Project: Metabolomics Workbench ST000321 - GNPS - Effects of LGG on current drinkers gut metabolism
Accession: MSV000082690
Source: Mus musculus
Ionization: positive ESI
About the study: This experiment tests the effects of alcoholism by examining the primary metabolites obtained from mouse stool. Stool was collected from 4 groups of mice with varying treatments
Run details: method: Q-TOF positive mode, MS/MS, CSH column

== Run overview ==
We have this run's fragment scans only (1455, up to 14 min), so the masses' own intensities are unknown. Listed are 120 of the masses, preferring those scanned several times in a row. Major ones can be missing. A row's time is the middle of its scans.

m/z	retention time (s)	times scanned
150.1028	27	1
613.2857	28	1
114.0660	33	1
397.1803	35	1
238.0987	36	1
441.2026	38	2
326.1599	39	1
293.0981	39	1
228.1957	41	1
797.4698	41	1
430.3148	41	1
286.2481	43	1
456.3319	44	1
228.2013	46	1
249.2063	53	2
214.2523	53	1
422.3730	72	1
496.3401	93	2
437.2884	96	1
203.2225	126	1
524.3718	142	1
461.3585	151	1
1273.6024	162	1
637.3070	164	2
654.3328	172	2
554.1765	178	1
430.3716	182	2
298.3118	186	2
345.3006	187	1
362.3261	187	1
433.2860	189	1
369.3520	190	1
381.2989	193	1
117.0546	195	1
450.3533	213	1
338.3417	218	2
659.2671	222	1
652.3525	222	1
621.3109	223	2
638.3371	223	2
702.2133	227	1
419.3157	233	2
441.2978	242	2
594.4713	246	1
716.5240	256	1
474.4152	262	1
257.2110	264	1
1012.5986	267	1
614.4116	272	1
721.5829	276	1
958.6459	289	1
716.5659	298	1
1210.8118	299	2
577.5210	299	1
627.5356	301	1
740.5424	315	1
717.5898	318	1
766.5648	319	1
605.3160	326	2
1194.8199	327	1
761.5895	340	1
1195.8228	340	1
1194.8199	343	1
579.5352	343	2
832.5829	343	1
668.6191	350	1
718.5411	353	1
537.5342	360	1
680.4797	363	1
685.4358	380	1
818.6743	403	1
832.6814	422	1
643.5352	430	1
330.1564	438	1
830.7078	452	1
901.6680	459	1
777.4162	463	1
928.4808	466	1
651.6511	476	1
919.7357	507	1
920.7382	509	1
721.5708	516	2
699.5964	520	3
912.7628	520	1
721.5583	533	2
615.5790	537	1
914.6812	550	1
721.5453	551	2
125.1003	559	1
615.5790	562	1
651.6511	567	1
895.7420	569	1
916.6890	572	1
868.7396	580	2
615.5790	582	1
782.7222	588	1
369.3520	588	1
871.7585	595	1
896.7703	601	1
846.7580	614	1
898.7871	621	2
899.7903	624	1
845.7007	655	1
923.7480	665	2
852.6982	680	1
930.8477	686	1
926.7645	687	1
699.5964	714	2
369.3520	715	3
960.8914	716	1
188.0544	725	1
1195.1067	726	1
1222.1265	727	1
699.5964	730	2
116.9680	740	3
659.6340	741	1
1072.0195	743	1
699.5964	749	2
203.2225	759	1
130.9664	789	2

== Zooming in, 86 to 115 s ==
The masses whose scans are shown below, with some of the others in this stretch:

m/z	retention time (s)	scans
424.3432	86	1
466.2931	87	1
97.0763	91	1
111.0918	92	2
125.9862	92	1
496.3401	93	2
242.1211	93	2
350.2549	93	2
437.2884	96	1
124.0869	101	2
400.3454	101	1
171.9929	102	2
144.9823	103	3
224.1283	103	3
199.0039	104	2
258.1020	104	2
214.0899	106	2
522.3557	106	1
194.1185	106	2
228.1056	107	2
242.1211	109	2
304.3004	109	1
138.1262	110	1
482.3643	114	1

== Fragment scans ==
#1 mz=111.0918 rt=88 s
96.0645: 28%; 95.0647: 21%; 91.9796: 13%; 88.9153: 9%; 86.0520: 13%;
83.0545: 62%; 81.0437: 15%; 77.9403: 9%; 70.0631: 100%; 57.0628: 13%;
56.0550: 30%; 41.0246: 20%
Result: Tentative composition C6H11N2+. Some main peaks are unassigned, so the spectrum may be mixed.

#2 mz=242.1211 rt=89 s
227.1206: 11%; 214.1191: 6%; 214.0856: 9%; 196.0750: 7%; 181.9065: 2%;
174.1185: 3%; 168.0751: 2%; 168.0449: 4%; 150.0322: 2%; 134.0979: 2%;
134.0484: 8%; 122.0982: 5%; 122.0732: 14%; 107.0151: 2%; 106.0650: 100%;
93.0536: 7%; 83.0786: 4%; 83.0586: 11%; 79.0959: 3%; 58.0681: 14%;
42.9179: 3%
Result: C12H20NO2S+; most likely C12H19NO2S as [M+H]+. No structure assigned. This scan alone may not settle the call. Estimated probability 0.90.
Fragment ions: m/z 106.0650 C7H8N+

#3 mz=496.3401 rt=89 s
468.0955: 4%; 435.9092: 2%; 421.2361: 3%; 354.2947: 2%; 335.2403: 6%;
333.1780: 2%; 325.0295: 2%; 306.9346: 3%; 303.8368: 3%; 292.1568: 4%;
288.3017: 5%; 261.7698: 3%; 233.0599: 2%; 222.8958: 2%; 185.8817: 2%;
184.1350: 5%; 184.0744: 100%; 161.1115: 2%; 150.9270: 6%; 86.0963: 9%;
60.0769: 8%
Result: The ion is C24H51NO7P+. Estimated probability 0.98.
Fragment ions: m/z 86.0963 C5H12N+

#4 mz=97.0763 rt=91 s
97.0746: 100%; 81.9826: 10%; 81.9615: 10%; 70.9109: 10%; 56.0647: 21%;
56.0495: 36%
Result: The ion is C5H9N2+. This scan alone may not settle the call.

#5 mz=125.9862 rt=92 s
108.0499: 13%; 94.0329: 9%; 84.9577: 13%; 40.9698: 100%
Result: Reads as inorganic or metal-containing ion. Estimated probability 0.65.

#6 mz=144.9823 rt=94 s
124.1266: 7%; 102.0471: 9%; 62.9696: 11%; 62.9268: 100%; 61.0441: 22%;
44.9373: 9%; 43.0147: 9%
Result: Reads as inorganic or metal-containing ion. This scan alone may not settle the call. Estimated probability 0.72.

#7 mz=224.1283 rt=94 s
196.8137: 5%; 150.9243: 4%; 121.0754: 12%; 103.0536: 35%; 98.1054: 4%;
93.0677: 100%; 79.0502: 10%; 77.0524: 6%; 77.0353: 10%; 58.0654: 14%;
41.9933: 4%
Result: The ion is C12H18NO3+. This scan alone may not settle the call. Some main peaks are unassigned, so the spectrum may be mixed.

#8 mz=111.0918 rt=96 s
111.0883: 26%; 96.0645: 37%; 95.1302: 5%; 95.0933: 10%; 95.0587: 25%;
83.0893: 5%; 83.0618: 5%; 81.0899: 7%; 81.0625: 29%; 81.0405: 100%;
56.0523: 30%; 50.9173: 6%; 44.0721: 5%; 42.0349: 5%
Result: The ion is C6H11N2+. Some main peaks are unassigned, so the spectrum may be mixed.

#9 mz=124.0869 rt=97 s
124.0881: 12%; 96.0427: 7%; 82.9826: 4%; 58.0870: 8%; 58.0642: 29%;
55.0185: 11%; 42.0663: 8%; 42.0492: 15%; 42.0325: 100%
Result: The ion is C6H10N3+. This scan alone may not settle the call.

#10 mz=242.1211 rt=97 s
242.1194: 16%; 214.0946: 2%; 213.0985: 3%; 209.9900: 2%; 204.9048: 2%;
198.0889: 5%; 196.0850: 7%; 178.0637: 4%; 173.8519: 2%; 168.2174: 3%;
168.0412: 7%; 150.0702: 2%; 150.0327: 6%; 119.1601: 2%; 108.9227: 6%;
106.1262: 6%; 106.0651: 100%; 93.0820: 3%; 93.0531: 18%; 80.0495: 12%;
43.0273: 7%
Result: C12H20NO2S+; most likely C12H19NO2S as [M+H]+. No structure assigned. This scan alone may not settle the call. Estimated probability 0.76.
Fragment ions: m/z 80.0495 C5H6N+ | m/z 106.0651 C7H8N+ | m/z 242.1194 C12H20NO2S+ (precursor)

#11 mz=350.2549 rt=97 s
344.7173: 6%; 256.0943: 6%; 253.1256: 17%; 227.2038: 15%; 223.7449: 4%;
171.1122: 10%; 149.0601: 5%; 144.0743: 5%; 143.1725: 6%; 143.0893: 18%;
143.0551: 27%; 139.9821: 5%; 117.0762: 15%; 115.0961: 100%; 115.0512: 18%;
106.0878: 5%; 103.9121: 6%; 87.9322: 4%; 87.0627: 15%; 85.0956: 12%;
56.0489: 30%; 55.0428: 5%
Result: By mass alone: 171.1122 C8H15N2O2+, 56.0489 C3H6N+.

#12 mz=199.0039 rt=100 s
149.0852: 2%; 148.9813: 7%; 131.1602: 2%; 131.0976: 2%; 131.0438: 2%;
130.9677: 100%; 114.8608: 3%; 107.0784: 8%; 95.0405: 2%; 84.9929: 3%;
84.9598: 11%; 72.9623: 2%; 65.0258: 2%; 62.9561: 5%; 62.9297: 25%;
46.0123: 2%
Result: Reads as inorganic or metal-containing ion. Estimated probability 0.65.

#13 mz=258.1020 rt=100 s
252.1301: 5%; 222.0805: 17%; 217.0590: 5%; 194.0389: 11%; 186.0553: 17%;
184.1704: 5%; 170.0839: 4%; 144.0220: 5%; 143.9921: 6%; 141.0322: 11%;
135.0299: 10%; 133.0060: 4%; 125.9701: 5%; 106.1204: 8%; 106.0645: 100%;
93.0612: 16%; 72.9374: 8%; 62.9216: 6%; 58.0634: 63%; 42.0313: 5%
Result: Losses from the precursor: 2 H2O to 222.0805. By mass alone: 106.0645 C7H8N+.

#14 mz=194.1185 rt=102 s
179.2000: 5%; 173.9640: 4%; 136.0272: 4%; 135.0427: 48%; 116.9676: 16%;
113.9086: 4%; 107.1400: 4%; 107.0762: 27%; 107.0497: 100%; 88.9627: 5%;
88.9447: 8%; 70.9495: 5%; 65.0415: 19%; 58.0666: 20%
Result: The ion is C11H16NO2+. This scan alone may not settle the call.

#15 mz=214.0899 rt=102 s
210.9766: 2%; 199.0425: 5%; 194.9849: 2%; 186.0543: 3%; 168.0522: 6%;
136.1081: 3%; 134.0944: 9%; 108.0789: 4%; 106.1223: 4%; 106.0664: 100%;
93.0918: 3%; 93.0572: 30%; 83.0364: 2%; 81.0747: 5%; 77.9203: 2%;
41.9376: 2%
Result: Tentative composition C10H16NO2S+. This scan alone may not settle the call.

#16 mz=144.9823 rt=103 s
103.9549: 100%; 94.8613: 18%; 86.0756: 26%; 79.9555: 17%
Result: Reads as inorganic or metal-containing ion. Estimated probability 0.65.

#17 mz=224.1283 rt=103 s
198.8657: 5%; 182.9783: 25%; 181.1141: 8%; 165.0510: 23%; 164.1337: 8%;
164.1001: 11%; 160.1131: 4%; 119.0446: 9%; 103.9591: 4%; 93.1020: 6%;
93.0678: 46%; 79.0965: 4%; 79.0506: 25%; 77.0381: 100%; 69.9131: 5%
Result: The ion is C12H18NO3+. Some main peaks are unassigned, so the spectrum may be mixed.

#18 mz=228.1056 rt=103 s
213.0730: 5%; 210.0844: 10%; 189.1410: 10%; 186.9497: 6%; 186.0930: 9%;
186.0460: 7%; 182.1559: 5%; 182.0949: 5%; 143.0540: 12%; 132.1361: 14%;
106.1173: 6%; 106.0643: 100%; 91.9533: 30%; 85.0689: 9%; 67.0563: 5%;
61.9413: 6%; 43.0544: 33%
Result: Tentative composition C11H18NO2S+. Estimated probability 0.55.
Fragment ions: m/z 43.0544 C3H7+ | m/z 106.0643 C7H8N+ | m/z 186.0930 C9H16NOS+ (loss of C2H2O)

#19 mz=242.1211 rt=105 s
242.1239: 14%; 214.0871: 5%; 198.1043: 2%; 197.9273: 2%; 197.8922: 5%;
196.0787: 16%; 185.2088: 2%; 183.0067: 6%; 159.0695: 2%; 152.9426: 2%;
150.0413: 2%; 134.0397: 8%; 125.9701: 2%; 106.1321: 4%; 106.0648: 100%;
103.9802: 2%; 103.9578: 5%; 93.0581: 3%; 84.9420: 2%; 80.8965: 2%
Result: C12H20NO2S+; most likely C12H19NO2S as [M+H]+. No structure assigned. This scan alone may not settle the call. Estimated probability 0.90.
Fragment ions: m/z 106.0648 C7H8N+ | m/z 196.0787 C10H14NOS+ (loss of C2H6O)

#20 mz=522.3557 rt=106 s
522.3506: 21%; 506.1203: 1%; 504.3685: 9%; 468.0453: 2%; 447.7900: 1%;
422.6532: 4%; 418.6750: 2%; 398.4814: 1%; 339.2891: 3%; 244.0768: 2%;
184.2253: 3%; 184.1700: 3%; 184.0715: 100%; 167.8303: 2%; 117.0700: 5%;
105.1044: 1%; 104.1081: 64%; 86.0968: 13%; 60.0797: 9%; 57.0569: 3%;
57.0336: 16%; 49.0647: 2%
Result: The ion is C26H53NO7P+. Estimated probability 0.98. Likely class: Glycerophospholipids. This scan alone may not settle the call.
Fragment ions: m/z 57.0336 C3H5O+ | m/z 60.0797 C3H10N+ | m/z 86.0968 C5H12N+ | m/z 117.0700 C9H9+ | m/z 522.3506 C26H53NO7P+ (precursor)

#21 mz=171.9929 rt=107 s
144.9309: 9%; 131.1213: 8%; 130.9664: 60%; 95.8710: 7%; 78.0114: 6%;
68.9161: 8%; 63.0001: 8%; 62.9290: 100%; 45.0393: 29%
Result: Reads as inorganic or metal-containing ion. Estimated probability 0.65.

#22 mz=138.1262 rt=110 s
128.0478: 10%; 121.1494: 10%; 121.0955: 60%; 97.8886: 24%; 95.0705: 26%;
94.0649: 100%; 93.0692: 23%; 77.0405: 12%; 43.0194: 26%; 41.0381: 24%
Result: By mass alone: 94.0649 C6H8N+, 93.0692 C7H9+, 41.0381 C3H5+.

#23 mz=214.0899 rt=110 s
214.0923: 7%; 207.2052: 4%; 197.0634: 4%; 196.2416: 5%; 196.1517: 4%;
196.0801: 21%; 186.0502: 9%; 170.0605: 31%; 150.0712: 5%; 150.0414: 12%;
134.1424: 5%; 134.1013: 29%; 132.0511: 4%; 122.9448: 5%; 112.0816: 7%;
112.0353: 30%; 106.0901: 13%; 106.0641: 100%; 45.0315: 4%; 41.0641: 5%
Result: Tentative composition C10H16NO2S+.

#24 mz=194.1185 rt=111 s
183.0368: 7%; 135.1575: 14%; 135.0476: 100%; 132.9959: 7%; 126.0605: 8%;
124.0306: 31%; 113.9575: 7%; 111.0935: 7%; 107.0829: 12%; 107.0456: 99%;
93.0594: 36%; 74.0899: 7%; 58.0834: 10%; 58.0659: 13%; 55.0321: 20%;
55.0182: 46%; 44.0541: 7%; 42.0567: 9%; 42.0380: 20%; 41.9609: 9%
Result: The ion is C11H16NO2+. This scan alone may not settle the call. Some main peaks are unassigned, so the spectrum may be mixed.

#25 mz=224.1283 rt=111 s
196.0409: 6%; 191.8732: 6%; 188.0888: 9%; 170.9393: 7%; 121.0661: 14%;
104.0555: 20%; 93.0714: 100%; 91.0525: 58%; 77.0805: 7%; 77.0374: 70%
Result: The ion is C12H18NO3+. This scan alone may not settle the call. Some main peaks are unassigned, so the spectrum may be mixed.

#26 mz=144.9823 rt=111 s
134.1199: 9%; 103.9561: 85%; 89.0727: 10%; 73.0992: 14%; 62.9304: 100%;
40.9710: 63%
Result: Reads as inorganic or metal-containing ion. Estimated probability 0.65.

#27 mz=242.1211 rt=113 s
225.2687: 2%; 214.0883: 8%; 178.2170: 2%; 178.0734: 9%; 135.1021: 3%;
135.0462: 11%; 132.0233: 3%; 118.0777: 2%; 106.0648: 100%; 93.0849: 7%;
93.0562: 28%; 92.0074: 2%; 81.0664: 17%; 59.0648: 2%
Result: C12H20NO2S+; most likely C12H19NO2S as [M+H]+. No structure assigned. Estimated probability 0.93.
Fragment ions: m/z 93.0562 C6H7N+• | m/z 106.0648 C7H8N+ | m/z 135.0462 C5H11O2S+ | m/z 214.0883 C10H16NO2S+ (loss of C2H4)

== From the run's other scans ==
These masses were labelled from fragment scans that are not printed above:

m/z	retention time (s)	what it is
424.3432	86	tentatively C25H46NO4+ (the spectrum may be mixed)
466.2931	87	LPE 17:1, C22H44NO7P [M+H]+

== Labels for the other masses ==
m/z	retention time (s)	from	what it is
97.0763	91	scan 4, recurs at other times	probably C5H9N2+ (perhaps background, or a peak's tail)
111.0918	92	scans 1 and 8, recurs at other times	tentatively C6H11N2+ (the spectrum may be mixed) (perhaps background, or a peak's tail)
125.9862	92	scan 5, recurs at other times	probably an inorganic or metal-containing ion (perhaps background, or a peak's tail)
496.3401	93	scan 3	C24H51NO7P+
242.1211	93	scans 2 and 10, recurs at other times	probably C12H19NO2S [M+H]+ (perhaps background, or a peak's tail)
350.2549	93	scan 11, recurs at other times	unassigned (perhaps background, or a peak's tail)
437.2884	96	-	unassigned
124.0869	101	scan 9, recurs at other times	probably C6H10N3+ (perhaps background, or a peak's tail)
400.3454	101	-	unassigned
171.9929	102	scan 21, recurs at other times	probably an inorganic or metal-containing ion (perhaps background, or a peak's tail)
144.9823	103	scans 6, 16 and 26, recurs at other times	probably an inorganic or metal-containing ion (perhaps background, or a peak's tail)
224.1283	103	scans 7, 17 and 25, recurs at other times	probably C12H18NO3+ (the spectrum may be mixed) (perhaps background, or a peak's tail)
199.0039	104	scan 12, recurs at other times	probably an inorganic or metal-containing ion (perhaps background, or a peak's tail)
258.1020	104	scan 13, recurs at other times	unassigned (perhaps background, or a peak's tail)
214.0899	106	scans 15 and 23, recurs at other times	tentatively C10H16NO2S+ (perhaps background, or a peak's tail)
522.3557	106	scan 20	probably C26H53NO7P+
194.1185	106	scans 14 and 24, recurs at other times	probably C11H16NO2+ (perhaps background, or a peak's tail)
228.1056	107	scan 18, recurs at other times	tentatively C11H18NO2S+ (perhaps background, or a peak's tail)
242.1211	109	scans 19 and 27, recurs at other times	probably C12H19NO2S [M+H]+ (perhaps background, or a peak's tail)
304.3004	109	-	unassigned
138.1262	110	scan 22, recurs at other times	unassigned (perhaps background, or a peak's tail)
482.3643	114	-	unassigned